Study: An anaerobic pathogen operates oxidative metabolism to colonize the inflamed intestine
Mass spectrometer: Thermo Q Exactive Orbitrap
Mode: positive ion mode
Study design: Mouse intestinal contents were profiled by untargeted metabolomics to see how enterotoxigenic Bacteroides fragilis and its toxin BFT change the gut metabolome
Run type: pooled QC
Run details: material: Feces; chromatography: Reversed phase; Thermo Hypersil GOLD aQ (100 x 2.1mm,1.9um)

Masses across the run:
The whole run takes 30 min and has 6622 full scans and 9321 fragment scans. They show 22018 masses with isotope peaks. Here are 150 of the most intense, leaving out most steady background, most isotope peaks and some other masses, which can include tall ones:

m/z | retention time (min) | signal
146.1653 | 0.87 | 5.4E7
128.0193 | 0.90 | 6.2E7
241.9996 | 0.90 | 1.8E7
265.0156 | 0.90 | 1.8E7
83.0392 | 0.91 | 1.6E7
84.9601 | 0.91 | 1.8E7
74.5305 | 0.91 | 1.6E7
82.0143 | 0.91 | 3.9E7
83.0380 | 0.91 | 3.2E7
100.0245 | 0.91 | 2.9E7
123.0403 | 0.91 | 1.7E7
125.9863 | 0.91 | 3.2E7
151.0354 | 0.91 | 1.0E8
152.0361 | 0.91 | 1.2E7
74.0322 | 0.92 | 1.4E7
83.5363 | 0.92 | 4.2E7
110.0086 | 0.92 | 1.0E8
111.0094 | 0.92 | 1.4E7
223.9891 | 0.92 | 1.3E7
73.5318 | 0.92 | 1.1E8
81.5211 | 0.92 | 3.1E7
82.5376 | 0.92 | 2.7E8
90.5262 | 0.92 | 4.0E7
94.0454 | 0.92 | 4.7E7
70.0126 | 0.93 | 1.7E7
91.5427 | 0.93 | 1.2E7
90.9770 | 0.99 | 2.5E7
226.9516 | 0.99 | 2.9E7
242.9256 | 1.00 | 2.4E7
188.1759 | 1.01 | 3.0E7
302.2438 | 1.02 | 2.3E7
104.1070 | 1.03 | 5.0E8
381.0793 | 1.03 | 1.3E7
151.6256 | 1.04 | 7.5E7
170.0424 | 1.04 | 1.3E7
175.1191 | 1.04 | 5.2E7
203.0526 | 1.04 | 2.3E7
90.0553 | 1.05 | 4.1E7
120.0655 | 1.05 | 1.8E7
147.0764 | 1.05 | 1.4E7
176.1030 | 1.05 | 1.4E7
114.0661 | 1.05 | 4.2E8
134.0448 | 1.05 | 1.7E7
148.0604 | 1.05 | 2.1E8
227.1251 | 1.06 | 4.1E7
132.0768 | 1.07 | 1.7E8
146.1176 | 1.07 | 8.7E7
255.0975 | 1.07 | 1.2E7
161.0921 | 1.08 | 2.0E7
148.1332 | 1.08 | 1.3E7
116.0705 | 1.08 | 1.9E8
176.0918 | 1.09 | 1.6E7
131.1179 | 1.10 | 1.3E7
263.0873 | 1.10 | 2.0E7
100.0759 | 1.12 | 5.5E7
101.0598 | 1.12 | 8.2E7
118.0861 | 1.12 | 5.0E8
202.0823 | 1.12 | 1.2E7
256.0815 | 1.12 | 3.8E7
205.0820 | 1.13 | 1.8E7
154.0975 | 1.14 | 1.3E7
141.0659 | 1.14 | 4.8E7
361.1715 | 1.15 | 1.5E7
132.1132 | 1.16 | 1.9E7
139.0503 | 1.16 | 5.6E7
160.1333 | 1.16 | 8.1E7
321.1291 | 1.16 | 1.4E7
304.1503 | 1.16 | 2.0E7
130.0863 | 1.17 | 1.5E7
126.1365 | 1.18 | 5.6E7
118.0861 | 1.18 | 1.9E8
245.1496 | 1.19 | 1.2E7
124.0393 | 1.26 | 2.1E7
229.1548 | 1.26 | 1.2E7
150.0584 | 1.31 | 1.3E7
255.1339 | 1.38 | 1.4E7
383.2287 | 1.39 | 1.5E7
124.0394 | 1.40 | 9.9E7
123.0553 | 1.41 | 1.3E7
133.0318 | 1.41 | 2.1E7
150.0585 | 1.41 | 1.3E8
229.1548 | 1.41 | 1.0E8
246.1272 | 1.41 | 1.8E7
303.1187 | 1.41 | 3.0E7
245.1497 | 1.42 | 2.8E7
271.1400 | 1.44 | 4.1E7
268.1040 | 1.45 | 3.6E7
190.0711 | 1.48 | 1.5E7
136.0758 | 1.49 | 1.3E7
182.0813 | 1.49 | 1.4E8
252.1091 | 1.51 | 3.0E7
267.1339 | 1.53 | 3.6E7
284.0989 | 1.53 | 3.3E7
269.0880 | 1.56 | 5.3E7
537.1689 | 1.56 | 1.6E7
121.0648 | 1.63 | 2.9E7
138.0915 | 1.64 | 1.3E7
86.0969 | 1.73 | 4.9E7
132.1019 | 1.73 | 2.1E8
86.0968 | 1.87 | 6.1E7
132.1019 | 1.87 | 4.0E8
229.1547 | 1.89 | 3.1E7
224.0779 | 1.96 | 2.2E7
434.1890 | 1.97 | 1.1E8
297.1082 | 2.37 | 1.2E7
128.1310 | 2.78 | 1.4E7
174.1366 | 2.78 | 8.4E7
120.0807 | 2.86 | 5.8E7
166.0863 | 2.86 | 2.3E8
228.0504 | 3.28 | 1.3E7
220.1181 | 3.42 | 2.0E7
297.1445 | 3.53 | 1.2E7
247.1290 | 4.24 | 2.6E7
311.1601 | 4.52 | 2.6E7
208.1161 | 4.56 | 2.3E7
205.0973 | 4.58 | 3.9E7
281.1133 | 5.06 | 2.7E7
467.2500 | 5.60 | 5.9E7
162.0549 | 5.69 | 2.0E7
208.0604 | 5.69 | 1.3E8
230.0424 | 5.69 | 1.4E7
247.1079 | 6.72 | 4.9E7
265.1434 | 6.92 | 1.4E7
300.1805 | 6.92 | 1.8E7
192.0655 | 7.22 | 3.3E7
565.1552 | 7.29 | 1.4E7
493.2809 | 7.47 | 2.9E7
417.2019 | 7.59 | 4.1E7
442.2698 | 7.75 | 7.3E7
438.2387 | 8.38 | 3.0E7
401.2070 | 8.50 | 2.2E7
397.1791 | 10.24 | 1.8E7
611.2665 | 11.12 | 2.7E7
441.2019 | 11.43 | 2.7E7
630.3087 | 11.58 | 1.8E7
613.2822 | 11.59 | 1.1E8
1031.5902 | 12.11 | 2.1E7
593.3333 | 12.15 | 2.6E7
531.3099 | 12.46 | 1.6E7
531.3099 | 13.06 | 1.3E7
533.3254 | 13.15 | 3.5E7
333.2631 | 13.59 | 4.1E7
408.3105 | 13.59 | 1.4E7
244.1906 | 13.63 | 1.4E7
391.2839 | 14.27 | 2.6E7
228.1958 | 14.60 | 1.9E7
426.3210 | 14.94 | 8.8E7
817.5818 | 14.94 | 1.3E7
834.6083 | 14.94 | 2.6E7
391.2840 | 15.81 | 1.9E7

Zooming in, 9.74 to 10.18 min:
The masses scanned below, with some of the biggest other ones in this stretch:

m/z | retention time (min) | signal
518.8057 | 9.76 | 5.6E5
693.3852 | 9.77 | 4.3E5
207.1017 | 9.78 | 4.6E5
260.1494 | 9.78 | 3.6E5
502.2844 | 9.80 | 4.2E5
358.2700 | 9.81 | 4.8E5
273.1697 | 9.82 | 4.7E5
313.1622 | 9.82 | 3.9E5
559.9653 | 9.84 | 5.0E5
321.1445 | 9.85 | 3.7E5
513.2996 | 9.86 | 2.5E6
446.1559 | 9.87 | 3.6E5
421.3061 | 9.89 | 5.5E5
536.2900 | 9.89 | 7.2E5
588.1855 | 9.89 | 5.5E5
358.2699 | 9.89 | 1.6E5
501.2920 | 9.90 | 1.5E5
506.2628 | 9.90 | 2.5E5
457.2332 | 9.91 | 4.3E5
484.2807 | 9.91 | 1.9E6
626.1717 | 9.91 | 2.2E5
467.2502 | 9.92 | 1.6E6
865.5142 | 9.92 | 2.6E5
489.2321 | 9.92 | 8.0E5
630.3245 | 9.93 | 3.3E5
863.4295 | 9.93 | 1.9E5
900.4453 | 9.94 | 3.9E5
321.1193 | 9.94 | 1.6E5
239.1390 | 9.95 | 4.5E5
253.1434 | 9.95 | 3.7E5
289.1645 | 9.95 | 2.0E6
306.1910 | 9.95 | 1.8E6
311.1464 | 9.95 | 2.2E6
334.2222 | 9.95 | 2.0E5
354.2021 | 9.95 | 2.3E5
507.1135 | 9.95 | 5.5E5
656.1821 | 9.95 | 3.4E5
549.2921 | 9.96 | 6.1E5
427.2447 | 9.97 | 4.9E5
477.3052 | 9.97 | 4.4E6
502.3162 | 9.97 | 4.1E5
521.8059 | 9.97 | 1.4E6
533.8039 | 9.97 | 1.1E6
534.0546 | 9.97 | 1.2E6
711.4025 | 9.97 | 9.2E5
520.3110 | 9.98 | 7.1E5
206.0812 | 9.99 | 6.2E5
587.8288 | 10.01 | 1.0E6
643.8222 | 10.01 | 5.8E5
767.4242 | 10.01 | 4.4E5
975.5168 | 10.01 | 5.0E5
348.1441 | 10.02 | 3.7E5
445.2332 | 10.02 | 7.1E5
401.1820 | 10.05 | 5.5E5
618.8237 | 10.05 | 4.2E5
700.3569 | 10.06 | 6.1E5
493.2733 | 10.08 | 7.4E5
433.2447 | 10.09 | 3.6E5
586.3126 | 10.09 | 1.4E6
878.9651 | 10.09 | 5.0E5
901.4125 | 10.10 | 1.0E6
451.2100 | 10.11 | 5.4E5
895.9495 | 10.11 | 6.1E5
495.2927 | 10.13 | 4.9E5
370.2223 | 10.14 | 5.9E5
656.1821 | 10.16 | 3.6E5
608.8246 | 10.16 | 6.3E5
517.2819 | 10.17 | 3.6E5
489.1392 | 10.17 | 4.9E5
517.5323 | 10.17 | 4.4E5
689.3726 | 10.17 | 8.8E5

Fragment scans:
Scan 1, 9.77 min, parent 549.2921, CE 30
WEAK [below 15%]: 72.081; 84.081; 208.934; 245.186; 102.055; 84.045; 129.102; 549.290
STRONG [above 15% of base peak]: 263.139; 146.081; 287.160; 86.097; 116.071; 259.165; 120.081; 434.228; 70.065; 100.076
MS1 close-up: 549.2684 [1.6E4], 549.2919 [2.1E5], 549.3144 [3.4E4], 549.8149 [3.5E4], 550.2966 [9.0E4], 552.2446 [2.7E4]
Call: Likely formula C27H40N4O8 ([M+H]+, ion C27H41N4O8+). Estimated probability 0.96. Class: Carboxylic acids and derivatives.
Assigned peaks:
  m/z 70.065 C4H8N+
  m/z 72.081 C4H10N+
  m/z 84.081 C5H10N+
  m/z 86.097 C5H12N+
  m/z 100.076 C5H10NO+
  m/z 102.055 C4H8NO2+
  m/z 116.071 C5H10NO2+
  m/z 120.081 C8H10N+
  m/z 146.081 C6H12NO3+
  m/z 245.186 C12H25N2O3+
  m/z 259.165 C12H23N2O4+
  m/z 263.139 C14H19N2O3+
  m/z 287.160 C13H23N2O5+
  m/z 434.228 C22H32N3O6+
  m/z 549.290 precursor

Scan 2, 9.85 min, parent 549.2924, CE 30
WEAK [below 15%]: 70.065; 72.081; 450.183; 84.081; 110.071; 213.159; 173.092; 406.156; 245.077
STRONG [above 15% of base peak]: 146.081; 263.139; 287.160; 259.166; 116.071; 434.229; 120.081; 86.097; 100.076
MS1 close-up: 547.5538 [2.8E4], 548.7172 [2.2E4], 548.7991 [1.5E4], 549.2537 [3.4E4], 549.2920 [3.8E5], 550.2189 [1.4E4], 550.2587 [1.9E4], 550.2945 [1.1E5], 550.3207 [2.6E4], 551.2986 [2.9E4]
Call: Likely formula C27H40N4O8 ([M+H]+, ion C27H41N4O8+). Estimated probability 0.97.
Assigned peaks:
  m/z 70.065 C4H8N+
  m/z 72.081 C4H10N+
  m/z 86.097 C5H12N+
  m/z 100.076 C5H10NO+
  m/z 116.071 C5H10NO2+
  m/z 120.081 C8H10N+
  m/z 146.081 C6H12NO3+
  m/z 259.166 C12H23N2O4+
  m/z 263.139 C14H19N2O3+
  m/z 287.160 C13H23N2O5+
  m/z 434.229 C22H32N3O6+

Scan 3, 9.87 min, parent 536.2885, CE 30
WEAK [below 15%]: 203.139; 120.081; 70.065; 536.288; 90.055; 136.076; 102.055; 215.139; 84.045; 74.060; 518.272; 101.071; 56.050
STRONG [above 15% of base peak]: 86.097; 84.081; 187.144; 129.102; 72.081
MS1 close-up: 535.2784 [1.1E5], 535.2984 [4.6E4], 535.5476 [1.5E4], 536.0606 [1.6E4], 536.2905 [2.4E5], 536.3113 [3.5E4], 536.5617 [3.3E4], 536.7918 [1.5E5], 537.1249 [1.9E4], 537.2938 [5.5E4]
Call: Small ions: 136.076 C8H10NO+, 129.102 C6H13N2O+, 120.081 C8H10N+, 102.055 C4H8NO2+, 90.055 C3H8NO2+, 86.097 C5H12N+, 84.081 C5H10N+, 84.045 C4H6NO+, 74.060 C3H8NO+, 72.081 C4H10N+, 70.065 C4H8N+. No formula scored well. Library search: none.

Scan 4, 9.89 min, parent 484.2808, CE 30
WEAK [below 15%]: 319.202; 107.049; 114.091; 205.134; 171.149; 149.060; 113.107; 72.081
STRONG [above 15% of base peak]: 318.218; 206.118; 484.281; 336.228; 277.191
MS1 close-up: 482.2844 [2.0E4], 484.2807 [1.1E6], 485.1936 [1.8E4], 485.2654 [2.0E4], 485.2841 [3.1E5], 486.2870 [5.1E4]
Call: [M+H]+ of C27H37N3O5; best candidate, uncertain: CC(=O)NCCCCN(CCCNC(=O)CCc1ccc(O)cc1)C(=O)CCc1ccc(O)cc1. Estimated probability 0.66. Class: Phenols.
Chance of each structure for C27H37N3O5 [M+H]+:
  66% CC(=O)NCCCCN(CCCNC(=O)CCc1ccc(O)cc1)C(=O)CCc1ccc(O)cc1
  34% other
Assigned peaks:
  m/z 107.049 C7H7O+
  m/z 114.091 C6H12NO+
  m/z 171.149 C9H19N2O+
  m/z 205.134 C12H17N2O+
  m/z 206.118 C12H16NO2+
  m/z 277.191 C16H25N2O2+
  m/z 318.218 C18H28N3O2+
  m/z 319.202 C18H27N2O3+
  m/z 336.228 C18H30N3O3+
  m/z 484.281 precursor

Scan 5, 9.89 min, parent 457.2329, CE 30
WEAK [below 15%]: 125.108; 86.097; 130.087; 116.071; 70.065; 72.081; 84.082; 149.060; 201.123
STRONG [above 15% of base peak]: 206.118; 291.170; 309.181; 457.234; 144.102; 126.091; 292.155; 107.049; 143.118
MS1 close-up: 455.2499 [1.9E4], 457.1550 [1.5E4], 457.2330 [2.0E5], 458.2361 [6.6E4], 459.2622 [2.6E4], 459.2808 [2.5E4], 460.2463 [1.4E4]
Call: Tentative composition C25H33N2O6+. Estimated probability 0.50.
Chance of each structure for C25H32N2O6 [M+H]+:
  12% O=C(O)CCCN(CCCNC(=O)CCc1ccc(O)cc1)C(=O)CCc1ccc(O)cc1 (in silico)
  88% other
Assigned peaks:
  m/z 70.065 C4H8N+
  m/z 72.081 C4H10N+
  m/z 84.082 C5H10N+
  m/z 86.097 C5H12N+
  m/z 107.049 C7H7O+
  m/z 116.071 C5H10NO2+
  m/z 125.108 C7H13N2+
  m/z 126.091 C7H12NO+
  m/z 130.087 C6H12NO2+
  m/z 143.118 C7H15N2O+
  m/z 144.102 C7H14NO2+
  m/z 206.118 C12H16NO2+
  m/z 291.170 C16H23N2O3+
  m/z 292.155 C16H22NO4+
  m/z 309.181 C16H25N2O4+
  m/z 457.234 precursor

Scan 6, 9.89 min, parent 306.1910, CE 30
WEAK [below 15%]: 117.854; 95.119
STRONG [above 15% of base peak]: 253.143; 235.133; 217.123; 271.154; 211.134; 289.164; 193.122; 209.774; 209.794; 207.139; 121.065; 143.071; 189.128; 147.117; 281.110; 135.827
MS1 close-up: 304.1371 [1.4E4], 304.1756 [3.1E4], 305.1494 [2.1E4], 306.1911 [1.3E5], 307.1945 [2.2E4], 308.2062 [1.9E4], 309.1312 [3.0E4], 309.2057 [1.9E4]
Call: Composition C14H28NO6+; not identified further. Estimated probability 1.00.
Assigned peaks:
  m/z 121.065 C8H9O+
  m/z 143.071 C7H11O3+
  m/z 147.117 C11H15+
  m/z 189.128 C13H17O+
  m/z 193.122 C12H17O2+
  m/z 211.134 C12H19O3+
  m/z 217.123 C14H17O2+
  m/z 235.133 C14H19O3+
  m/z 253.143 C14H21O4+ (loss of 2 H2O + NH3)
  m/z 271.154 C14H23O5+ (loss of H2O + NH3)
  m/z 289.164 C14H25O6+ (loss of NH3)

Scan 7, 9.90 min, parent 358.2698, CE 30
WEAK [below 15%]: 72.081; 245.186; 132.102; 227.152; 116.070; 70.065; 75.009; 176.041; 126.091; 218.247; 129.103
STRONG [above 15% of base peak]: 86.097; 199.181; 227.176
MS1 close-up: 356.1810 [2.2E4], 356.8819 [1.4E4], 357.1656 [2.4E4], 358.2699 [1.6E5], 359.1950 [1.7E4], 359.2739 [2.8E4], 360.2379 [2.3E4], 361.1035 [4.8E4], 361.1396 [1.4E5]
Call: Likely formula C18H35N3O4 ([M+H]+, ion C18H36N3O4+). Estimated probability 0.98.
Chance of each structure for C18H35N3O4 [M+H]+:
  15% Leu-leu-leu, CC(C)CC(N)C(=O)NC(CC(C)C)C(=O)NC(CC(C)C)C(=O)O
  4% Ile-Ile-Ile, CCC(C)C(N)C(=O)NC(C(=O)NC(C(=O)O)C(C)CC)C(C)CC
  81% other
Assigned peaks:
  m/z 72.081 C4H10N+
  m/z 86.097 C5H12N+
  m/z 132.102 C6H14NO2+
  m/z 199.181 C11H23N2O+
  m/z 227.176 C12H23N2O2+
  m/z 245.186 C12H25N2O3+

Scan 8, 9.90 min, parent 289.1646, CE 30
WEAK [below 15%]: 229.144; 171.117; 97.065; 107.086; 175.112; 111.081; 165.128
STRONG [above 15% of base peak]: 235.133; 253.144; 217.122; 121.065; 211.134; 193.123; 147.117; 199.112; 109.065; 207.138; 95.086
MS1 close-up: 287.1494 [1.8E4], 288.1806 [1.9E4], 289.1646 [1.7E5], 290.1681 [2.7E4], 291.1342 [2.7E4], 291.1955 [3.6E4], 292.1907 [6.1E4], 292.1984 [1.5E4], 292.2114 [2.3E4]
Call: Comes out with scan 6, and the two masses fit one molecule, C14H24O6, as [M+NH4]+ there and [M+H]+ here. That would make the ion C14H25O6+.
Assigned peaks:
  m/z 95.086 C7H11+
  m/z 97.065 C6H9O+
  m/z 107.086 C8H11+
  m/z 109.065 C7H9O+
  m/z 111.081 C7H11O+
  m/z 121.065 C8H9O+
  m/z 147.117 C11H15+
  m/z 165.128 C11H17O+
  m/z 171.117 C13H15+
  m/z 175.112 C12H15O+
  m/z 193.123 C12H17O2+
  m/z 199.112 C14H15O+
  m/z 207.138 C13H19O2+
  m/z 211.134 C12H19O3+ (loss of C2H6O3)
  m/z 217.122 C14H17O2+
  m/z 229.144 C12H21O4+ (loss of C2H4O2)
  m/z 235.133 C14H19O3+ (loss of 3 H2O)
  m/z 253.144 C14H21O4+ (loss of 2 H2O)

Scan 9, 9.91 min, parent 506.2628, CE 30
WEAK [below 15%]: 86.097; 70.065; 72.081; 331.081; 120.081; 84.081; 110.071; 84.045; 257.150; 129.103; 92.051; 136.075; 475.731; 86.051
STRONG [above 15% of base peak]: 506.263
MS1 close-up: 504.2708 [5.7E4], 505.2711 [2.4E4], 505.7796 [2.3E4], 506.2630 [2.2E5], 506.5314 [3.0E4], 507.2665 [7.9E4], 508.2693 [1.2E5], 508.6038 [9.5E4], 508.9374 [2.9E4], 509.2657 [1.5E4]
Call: Elutes with scan 4, and the two masses fit one molecule, C27H37N3O5, as [M+H]+ there and [M+Na]+ here. [M+Na]+ of C27H37N3O5; best candidate, uncertain: CC(=O)NCCCCN(CCCNC(=O)CCc1ccc(O)cc1)C(=O)CCc1ccc(O)cc1. Another ion of the same compound would help confirm this. Estimated probability 0.60.
Assigned peaks:
  m/z 70.065 C4H8N+
  m/z 72.081 C4H10N+
  m/z 84.045 C4H6NO+
  m/z 84.081 C5H10N+
  m/z 86.097 C5H12N+
  m/z 110.071 C5H8N3+
  m/z 120.081 C8H10N+
  m/z 129.103 C6H13N2O+
  m/z 136.075 C8H10NO+
  m/z 257.150 C12H21N2O4+
  m/z 506.263 precursor

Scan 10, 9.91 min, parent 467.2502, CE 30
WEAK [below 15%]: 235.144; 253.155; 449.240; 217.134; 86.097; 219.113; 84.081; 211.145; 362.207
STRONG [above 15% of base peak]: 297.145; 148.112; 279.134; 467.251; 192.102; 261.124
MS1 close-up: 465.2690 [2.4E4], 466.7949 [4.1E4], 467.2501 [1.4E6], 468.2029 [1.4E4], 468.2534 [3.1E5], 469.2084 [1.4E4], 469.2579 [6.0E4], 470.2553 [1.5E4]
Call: Tentative composition C22H35N4O7+. This scan alone may not settle the call. Estimated probability 0.73.
Assigned peaks:
  m/z 86.097 C5H12N+
  m/z 148.112 C10H14N+
  m/z 192.102 C11H14NO2+
  m/z 217.134 C13H17N2O+
  m/z 235.144 C13H19N2O2+
  m/z 253.155 C13H21N2O3+
  m/z 261.124 C14H17N2O3+
  m/z 279.134 C14H19N2O4+
  m/z 297.145 C14H21N2O5+
  m/z 449.240 C22H33N4O6+ (loss of H2O)
  m/z 467.251 precursor

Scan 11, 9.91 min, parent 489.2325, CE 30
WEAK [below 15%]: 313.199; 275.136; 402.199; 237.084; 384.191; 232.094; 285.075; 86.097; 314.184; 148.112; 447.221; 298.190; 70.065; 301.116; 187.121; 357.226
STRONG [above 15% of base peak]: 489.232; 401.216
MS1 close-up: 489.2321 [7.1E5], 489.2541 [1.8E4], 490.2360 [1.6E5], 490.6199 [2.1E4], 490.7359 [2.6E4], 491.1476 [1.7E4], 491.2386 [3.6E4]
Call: Tentative composition C22H34N4NaO7+. Another ion of the same compound would help confirm this. Estimated probability 0.73.
Assigned peaks:
  m/z 70.065 C4H8N+
  m/z 86.097 C5H12N+
  m/z 148.112 C10H14N+
  m/z 187.121 C10H16N2Na+
  m/z 275.136 C13H20N2NaO3+
  m/z 298.190 C16H25N3NaO+
  m/z 301.116 C14H18N2NaO4+
  m/z 314.184 C16H25N3NaO2+
  m/z 401.216 C19H30N4NaO4+ (loss of C3H4O3)
  m/z 402.199 C19H29N3NaO5+ (loss of C3H5NO2)
  m/z 447.221 C20H32N4NaO6+ (loss of C2H2O)
  m/z 489.232 precursor

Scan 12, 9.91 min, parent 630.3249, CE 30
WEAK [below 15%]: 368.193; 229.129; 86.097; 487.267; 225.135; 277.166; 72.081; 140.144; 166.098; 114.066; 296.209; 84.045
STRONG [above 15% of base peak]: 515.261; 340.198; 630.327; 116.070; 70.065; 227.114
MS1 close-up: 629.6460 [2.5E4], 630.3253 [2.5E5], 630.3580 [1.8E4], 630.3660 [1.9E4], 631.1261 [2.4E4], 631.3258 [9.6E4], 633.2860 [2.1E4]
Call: Small ions: 166.098 C8H12N3O+, 140.144 C9H18N+, 116.070 C5H10NO2+, 86.097 C5H12N+, 72.081 C4H10N+, 70.065 C4H8N+. Tentative formulas, best first: C30H44N7O8+ 0.12. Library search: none.

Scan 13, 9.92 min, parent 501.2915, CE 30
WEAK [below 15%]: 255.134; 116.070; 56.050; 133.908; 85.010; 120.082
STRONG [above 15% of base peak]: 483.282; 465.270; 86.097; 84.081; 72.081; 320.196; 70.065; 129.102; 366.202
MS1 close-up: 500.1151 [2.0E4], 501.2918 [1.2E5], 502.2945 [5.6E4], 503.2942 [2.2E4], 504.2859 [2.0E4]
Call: Losses from the precursor: H2O to 483.282, 2 H2O to 465.270. Tentative formulas, best first: C23H41N4O8+ 0.68. The first would be C23H40N4O8 as [M+H]+. If C23H41N4O8+: assigned ions: 483.282 C23H39N4O7+, 465.270 C23H37N4O6+, 366.202 C18H28N3O5+, 320.196 C17H26N3O3+, 255.134 C12H19N2O4+, 129.102 C6H13N2O+, 120.082 C8H10N+, 116.070 C5H10NO2+, 86.097 C5H12N+, 84.081 C5H10N+, 72.081 C4H10N+, 70.065 C4H8N+, 56.050 C3H6N+. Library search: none.

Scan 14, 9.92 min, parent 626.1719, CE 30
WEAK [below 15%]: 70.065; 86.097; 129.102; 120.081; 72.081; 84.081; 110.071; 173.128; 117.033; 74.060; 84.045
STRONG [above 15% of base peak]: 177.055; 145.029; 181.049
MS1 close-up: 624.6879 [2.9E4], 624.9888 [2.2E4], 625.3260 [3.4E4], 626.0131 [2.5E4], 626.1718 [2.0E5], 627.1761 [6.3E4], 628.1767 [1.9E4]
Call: Likely formula C27H28O16 ([M+NH4]+, ion C27H32NO16+). Estimated probability 0.75.
Assigned peaks:
  m/z 145.029 C9H5O2+
  m/z 177.055 C10H9O3+
  m/z 181.049 C9H9O4+

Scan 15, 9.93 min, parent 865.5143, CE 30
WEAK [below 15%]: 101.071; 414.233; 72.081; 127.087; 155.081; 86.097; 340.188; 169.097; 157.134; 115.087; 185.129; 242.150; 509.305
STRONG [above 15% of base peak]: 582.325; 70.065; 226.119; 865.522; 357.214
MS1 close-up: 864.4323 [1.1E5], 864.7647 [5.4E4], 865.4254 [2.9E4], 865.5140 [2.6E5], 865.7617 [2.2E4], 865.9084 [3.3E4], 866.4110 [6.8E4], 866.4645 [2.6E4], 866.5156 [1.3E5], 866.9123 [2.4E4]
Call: Small ions: 169.097 C8H13N2O2+, 157.134 C8H17N2O+, 155.081 C7H11N2O2+, 127.087 C6H11N2O+, 115.087 C5H11N2O+, 101.071 C4H9N2O+, 72.081 C4H10N+, 70.065 C4H8N+. No formula scored well. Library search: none.

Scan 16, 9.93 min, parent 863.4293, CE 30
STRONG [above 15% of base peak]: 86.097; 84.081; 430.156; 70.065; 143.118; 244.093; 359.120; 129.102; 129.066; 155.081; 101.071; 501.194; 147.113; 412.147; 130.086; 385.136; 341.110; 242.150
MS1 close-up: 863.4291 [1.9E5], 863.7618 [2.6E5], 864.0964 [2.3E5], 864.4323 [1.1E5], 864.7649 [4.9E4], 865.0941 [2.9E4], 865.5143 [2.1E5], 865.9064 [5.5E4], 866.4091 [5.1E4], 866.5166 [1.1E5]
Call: Small ions: 155.081 C7H11N2O2+, 147.113 C6H15N2O2+, 143.118 C7H15N2O+, 130.086 C6H12NO2+, 129.102 C6H13N2O+, 129.066 C5H9N2O2+, 101.071 C4H9N2O+, 86.097 C5H12N+, 84.081 C5H10N+, 70.065 C4H8N+. No formula scored well. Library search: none. The spectrum may be mixed.

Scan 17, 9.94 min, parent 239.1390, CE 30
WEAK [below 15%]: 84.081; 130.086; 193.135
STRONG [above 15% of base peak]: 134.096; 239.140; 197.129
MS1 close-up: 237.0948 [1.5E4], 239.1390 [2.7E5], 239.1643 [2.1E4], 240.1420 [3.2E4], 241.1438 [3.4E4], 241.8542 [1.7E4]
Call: Likely formula C12H18N2O3 ([M+H]+, ion C12H19N2O3+). Estimated probability 0.99. Class: Carboxylic acids and derivatives.
Chance of each structure for C12H18N2O3 [M+H]+:
  13% CC(=O)NC(CCCCn1cccc1)C(=O)O (in silico)
  6% CC(=O)c1cccn1CCCCC(N)C(=O)O (in silico)
  81% other
Assigned peaks:
  m/z 84.081 C5H10N+
  m/z 130.086 C6H12NO2+
  m/z 134.096 C9H12N+
  m/z 197.129 C10H17N2O2+ (loss of C2H2O)
  m/z 239.140 precursor

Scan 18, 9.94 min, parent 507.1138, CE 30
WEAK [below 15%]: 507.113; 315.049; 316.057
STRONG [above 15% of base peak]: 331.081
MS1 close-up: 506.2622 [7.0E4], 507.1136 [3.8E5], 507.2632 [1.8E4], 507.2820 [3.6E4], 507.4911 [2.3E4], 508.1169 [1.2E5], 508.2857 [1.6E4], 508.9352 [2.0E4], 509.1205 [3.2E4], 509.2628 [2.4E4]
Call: Likely formula C23H22O13 ([M+H]+, ion C23H23O13+). Estimated probability 0.83. Class: Flavonoids.
Chance of each structure for C23H22O13 [M+H]+:
  19% 7-GlcA tricin, COc1cc(-c2cc(=O)c3c(O)cc(OC4OC(C(=O)O)C(O)C(O)C4O)cc3o2)cc(OC)c1O
  4% COc1cc(-c2cc(=O)c3c(O)cc(OC4OC(C(=O)O)C(O)C(O)C4O)cc3o2)cc(O)c1OC
  77% other
Assigned peaks:
  m/z 331.081 C17H15O7+
  m/z 507.113 precursor

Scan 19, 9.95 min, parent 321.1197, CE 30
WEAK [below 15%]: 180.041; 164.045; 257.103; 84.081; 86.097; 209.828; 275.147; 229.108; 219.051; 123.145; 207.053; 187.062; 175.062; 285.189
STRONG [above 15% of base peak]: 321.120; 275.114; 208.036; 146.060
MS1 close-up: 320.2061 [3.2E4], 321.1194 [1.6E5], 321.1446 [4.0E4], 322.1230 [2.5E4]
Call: Likely formula C14H16N4O5 ([M+H]+, ion C14H17N4O5+). Estimated probability 0.87. Class: Carboxylic acids and derivatives.
Assigned peaks:
  m/z 84.081 C5H10N+
  m/z 86.097 C5H12N+
  m/z 146.060 C9H8NO+
  m/z 164.045 C7H6N3O2+
  m/z 180.041 C7H6N3O3+
  m/z 208.036 C8H6N3O4+
  m/z 257.103 C13H13N4O2+ (loss of CH2O2 + H2O)
  m/z 275.114 C13H15N4O3+ (loss of CH2O2)
  m/z 321.120 precursor

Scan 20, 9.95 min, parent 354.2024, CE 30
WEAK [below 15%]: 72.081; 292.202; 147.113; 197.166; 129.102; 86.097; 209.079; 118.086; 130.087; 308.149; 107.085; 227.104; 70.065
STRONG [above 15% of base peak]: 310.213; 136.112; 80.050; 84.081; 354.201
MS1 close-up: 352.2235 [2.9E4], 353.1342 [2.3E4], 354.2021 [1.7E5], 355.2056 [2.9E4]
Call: Tentative composition C17H28N3O5+. Estimated probability 0.51.
Assigned peaks:
  m/z 72.081 C4H10N+
  m/z 80.050 C5H6N+
  m/z 84.081 C5H10N+
  m/z 86.097 C5H12N+
  m/z 118.086 C5H12NO2+
  m/z 129.102 C6H13N2O+
  m/z 130.087 C6H12NO2+
  m/z 136.112 C9H14N+
  m/z 147.113 C6H15N2O2+
  m/z 197.166 C11H21N2O+
  m/z 292.202 C16H26N3O2+ (loss of CH2O3)
  m/z 308.149 C16H22NO5+ (loss of CH6N2)
  m/z 310.213 C16H28N3O3+ (loss of CO2)
  m/z 354.201 precursor

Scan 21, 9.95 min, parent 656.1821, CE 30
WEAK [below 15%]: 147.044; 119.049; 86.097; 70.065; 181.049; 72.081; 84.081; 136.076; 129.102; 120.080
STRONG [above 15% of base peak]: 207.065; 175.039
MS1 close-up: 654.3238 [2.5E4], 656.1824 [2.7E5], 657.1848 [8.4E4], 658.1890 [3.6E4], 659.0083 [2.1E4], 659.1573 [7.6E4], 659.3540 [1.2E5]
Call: Likely formula C28H30O17 ([M+NH4]+, ion C28H34NO17+). Estimated probability 0.75. Class: Organooxygen compounds.
Assigned peaks:
  m/z 119.049 C8H7O+
  m/z 147.044 C9H7O2+
  m/z 175.039 C10H7O3+
  m/z 181.049 C9H9O4+
  m/z 207.065 C11H11O4+

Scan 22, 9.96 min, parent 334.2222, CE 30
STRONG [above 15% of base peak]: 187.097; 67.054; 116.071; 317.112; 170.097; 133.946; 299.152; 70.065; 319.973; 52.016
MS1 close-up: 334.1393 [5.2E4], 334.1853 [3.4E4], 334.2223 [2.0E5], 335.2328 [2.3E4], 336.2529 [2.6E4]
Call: Small ions: 70.065 C4H8N+, 67.054 C5H7+. No formula scored well. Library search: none.

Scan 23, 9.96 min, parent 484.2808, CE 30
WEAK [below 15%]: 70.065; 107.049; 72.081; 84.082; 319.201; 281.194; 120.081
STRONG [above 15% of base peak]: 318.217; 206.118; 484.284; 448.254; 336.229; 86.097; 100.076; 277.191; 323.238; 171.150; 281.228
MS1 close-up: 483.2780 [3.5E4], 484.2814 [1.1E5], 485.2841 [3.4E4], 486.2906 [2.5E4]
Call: Small ions: 171.150 C9H19N2O+, 120.081 C8H10N+, 107.049 C7H7O+, 100.076 C5H10NO+, 86.097 C5H12N+, 72.081 C4H10N+, 70.065 C4H8N+. No formula scored well. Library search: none.

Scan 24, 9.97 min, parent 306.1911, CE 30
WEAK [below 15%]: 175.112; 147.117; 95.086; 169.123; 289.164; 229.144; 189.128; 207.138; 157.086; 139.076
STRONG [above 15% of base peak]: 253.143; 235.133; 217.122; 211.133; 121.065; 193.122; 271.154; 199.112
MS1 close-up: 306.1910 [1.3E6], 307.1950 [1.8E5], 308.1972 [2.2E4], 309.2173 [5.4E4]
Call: Likely formula C14H24O6 ([M+NH4]+, ion C14H28NO6+). Estimated probability 0.98.
Chance of each structure for C14H24O6 [M+NH4]+:
  29% 3,10-dihydroxy-4,9-dimethyldodec-6-enedioic acid, CC(CC=CCC(C)C(O)CC(=O)O)C(O)CC(=O)O
  71% other
Assigned peaks:
  m/z 95.086 C7H11+
  m/z 121.065 C8H9O+
  m/z 139.076 C8H11O2+
  m/z 147.117 C11H15+
  m/z 157.086 C8H13O3+
  m/z 169.123 C10H17O2+
  m/z 175.112 C12H15O+
  m/z 189.128 C13H17O+
  m/z 193.122 C12H17O2+
  m/z 207.138 C13H19O2+
  m/z 211.133 C12H19O3+
  m/z 217.122 C14H17O2+
  m/z 229.144 C12H21O4+ (loss of C2H7NO2)
  m/z 235.133 C14H19O3+
  m/z 253.143 C14H21O4+ (loss of 2 H2O + NH3)
  m/z 271.154 C14H23O5+ (loss of H2O + NH3)
  m/z 289.164 C14H25O6+ (loss of NH3)

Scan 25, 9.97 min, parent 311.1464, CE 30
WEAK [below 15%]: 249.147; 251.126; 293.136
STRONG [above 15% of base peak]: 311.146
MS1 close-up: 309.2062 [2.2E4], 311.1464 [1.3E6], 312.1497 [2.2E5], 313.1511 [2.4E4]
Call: Comes out with scan 24, and the two masses fit one molecule, C14H24O6, as [M+NH4]+ there and [M+Na]+ here. So this ion is probably C14H24NaO6+.
Chance of each structure for C14H24O6 [M+Na]+:
  46% 3,10-dihydroxy-4,9-dimethyldodec-6-enedioic acid, CC(CC=CCC(C)C(O)CC(=O)O)C(O)CC(=O)O
  54% other
Assigned peaks:
  m/z 249.147 C13H22NaO3+ (loss of CH2O3)
  m/z 251.126 C12H20NaO4+ (loss of C2H4O2)
  m/z 293.136 C14H22NaO5+ (loss of H2O)
  m/z 311.146 precursor

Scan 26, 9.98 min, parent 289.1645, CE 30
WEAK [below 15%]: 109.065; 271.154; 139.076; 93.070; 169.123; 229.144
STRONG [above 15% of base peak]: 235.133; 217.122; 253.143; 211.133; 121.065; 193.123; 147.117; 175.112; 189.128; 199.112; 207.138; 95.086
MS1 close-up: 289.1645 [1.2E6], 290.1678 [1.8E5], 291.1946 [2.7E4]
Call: Appears at about the same time as scan 24, and the two masses fit one molecule, C14H24O6, as [M+NH4]+ there and [M+H]+ here. The ion is then C14H25O6+.
Chance of each structure for C14H24O6 [M+H]+:
  30% 3,10-dihydroxy-4,9-dimethyldodec-6-enedioic acid, CC(CC=CCC(C)C(O)CC(=O)O)C(O)CC(=O)O
  70% other
Assigned peaks:
  m/z 93.070 C7H9+
  m/z 95.086 C7H11+
  m/z 109.065 C7H9O+
  m/z 121.065 C8H9O+
  m/z 139.076 C8H11O2+
  m/z 147.117 C11H15+
  m/z 169.123 C10H17O2+
  m/z 175.112 C12H15O+
  m/z 189.128 C13H17O+
  m/z 193.123 C12H17O2+
  m/z 199.112 C14H15O+
  m/z 207.138 C13H19O2+
  m/z 211.133 C12H19O3+ (loss of C2H6O3)
  m/z 217.122 C14H17O2+
  m/z 229.144 C12H21O4+ (loss of C2H4O2)
  m/z 235.133 C14H19O3+ (loss of 3 H2O)
  m/z 253.143 C14H21O4+ (loss of 2 H2O)
  m/z 271.154 C14H23O5+ (loss of H2O)

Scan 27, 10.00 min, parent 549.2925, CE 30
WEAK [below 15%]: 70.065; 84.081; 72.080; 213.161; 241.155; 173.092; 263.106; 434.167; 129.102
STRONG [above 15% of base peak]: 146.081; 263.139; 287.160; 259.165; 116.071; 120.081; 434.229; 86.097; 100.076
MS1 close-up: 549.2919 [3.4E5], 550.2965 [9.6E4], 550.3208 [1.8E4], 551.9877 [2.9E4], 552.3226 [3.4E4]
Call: Likely formula C27H40N4O8 ([M+H]+, ion C27H41N4O8+). Estimated probability 0.97.
Assigned peaks:
  m/z 70.065 C4H8N+
  m/z 84.081 C5H10N+
  m/z 86.097 C5H12N+
  m/z 100.076 C5H10NO+
  m/z 116.071 C5H10NO2+
  m/z 120.081 C8H10N+
  m/z 146.081 C6H12NO3+
  m/z 259.165 C12H23N2O4+
  m/z 263.139 C14H19N2O3+
  m/z 287.160 C13H23N2O5+
  m/z 434.229 C22H32N3O6+

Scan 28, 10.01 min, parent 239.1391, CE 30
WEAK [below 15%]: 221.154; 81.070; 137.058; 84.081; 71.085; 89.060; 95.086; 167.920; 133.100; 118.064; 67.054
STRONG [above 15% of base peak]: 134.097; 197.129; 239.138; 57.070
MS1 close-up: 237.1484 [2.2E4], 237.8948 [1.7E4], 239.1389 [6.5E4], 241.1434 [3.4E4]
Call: Likely formula C12H18N2O3 ([M+H]+, ion C12H19N2O3+). Estimated probability 0.95. Class: Carboxylic acids and derivatives.
Chance of each structure for C12H18N2O3 [M+H]+:
  20% CC(=O)NC(CCCCn1cccc1)C(=O)O (in silico)
  80% other
Assigned peaks:
  m/z 57.070 C4H9+
  m/z 67.054 C5H7+
  m/z 71.085 C5H11+
  m/z 81.070 C6H9+
  m/z 84.081 C5H10N+
  m/z 95.086 C7H11+
  m/z 134.097 C9H12N+
  m/z 197.129 C10H17N2O2+ (loss of C2H2O)
  m/z 239.138 precursor

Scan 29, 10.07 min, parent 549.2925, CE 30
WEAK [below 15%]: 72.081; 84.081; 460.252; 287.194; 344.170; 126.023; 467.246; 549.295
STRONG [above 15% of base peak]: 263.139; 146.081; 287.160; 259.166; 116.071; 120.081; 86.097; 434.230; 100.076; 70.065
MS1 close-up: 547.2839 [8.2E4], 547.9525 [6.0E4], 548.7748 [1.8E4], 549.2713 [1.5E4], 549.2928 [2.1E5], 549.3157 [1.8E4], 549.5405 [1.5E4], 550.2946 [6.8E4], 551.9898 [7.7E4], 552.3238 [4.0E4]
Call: Likely formula C27H40N4O8 ([M+H]+, ion C27H41N4O8+). Estimated probability 0.96. Class: Carboxylic acids and derivatives.
Assigned peaks:
  m/z 70.065 C4H8N+
  m/z 72.081 C4H10N+
  m/z 84.081 C5H10N+
  m/z 86.097 C5H12N+
  m/z 100.076 C5H10NO+
  m/z 116.071 C5H10NO2+
  m/z 120.081 C8H10N+
  m/z 146.081 C6H12NO3+
  m/z 259.166 C12H23N2O4+
  m/z 263.139 C14H19N2O3+
  m/z 287.160 C13H23N2O5+
  m/z 344.170 C16H26NO7+
  m/z 549.295 precursor

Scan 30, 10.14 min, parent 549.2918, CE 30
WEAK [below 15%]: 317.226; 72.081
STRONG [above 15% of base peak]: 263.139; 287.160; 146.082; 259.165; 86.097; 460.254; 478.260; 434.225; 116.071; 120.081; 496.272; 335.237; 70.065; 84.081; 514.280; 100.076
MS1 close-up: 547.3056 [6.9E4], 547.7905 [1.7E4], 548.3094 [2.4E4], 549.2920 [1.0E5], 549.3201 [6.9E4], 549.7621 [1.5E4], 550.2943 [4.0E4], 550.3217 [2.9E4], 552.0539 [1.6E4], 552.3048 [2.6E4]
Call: Likely formula C27H40N4O8 ([M+H]+, ion C27H41N4O8+). Estimated probability 0.93. Class: Carboxylic acids and derivatives.
Assigned peaks:
  m/z 70.065 C4H8N+
  m/z 72.081 C4H10N+
  m/z 84.081 C5H10N+
  m/z 86.097 C5H12N+
  m/z 100.076 C5H10NO+
  m/z 116.071 C5H10NO2+
  m/z 120.081 C8H10N+
  m/z 146.082 C6H12NO3+
  m/z 259.165 C12H23N2O4+
  m/z 263.139 C14H19N2O3+
  m/z 287.160 C13H23N2O5+
  m/z 317.226 C24H29+
  m/z 335.237 C24H31O+
  m/z 460.254 C20H36N4O8+•
  m/z 514.280 C27H38N4O6+•

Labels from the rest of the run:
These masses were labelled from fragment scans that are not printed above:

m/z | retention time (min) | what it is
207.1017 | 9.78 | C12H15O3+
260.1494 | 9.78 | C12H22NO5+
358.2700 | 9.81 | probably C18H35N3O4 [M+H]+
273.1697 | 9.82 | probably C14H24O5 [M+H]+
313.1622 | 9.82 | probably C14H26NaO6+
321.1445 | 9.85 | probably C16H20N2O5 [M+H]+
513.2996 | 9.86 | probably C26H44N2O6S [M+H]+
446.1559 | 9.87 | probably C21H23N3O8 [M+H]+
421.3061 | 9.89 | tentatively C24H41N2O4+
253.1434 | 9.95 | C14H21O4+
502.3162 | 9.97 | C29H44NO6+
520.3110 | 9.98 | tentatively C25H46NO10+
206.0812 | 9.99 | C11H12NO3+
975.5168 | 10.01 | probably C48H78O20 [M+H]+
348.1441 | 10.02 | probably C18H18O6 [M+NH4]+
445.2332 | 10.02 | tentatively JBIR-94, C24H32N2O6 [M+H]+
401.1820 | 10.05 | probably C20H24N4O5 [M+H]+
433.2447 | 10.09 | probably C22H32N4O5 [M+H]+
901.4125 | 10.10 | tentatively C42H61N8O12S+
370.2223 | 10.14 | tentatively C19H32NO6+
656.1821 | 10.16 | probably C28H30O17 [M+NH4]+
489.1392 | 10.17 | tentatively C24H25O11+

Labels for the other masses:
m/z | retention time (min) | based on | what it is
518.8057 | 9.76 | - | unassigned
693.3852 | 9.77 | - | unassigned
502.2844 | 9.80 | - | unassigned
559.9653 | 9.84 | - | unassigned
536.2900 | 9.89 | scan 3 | unassigned
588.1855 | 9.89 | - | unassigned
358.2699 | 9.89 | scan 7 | probably C18H35N3O4 [M+H]+
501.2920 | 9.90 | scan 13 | unassigned
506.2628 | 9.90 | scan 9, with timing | probably [M+Na]+ of the molecule that gives 484.2807 (C27H37N3O5)
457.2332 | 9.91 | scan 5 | tentatively C25H33N2O6+
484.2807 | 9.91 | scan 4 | tentatively CC(=O)NCCCCN(CCCNC(=O)CCc1ccc(O)cc1)C(=O)CCc1ccc(O)cc1, C27H37N3O5 [M+H]+
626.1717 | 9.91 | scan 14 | probably C27H28O16 [M+NH4]+
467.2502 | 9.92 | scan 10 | tentatively C22H35N4O7+
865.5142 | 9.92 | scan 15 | unassigned
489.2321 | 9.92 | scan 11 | tentatively C22H34N4NaO7+
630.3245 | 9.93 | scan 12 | unassigned
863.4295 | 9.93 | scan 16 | unassigned
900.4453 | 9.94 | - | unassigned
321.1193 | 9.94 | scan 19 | probably C14H16N4O5 [M+H]+
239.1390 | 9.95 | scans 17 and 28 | probably C12H18N2O3 [M+H]+
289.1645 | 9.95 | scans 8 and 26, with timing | probably [M+H]+ of the molecule that gives 311.1464 (C14H24O6)
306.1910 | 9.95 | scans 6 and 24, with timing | probably [M+NH4]+ of the molecule that gives 311.1464 (C14H24O6)
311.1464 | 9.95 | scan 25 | probably C14H24O6 [M+Na]+
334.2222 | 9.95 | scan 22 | unassigned
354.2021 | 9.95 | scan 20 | tentatively C17H28N3O5+
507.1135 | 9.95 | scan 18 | probably C23H22O13 [M+H]+
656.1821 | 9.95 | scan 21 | probably C28H30O17 [M+NH4]+
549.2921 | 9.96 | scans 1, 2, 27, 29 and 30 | probably C27H40N4O8 [M+H]+
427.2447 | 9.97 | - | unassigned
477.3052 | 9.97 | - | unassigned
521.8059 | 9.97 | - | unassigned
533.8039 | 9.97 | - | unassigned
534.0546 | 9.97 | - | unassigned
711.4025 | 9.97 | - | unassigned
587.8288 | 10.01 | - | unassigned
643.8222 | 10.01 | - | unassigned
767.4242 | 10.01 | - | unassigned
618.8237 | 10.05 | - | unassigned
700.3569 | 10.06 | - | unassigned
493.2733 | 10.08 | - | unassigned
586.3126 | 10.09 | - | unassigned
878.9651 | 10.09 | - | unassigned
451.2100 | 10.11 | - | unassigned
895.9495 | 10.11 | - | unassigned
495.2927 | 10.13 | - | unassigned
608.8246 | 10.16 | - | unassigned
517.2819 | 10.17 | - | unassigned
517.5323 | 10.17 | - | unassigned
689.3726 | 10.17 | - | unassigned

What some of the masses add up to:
- At 9.91 min, 2 masses probably come from one molecule, tentatively CC(=O)NCCCCN(CCCNC(=O)CCc1ccc(O)cc1)C(=O)CCc1ccc(O)cc1 (C27H37N3O5): 484.2807 [M+H]+ and 506.2628 [M+Na]+.
- At 9.95 min, 3 masses probably come from one molecule, C14H24O6: 311.1464 [M+Na]+, 289.1645 [M+H]+ and 306.1910 [M+NH4]+.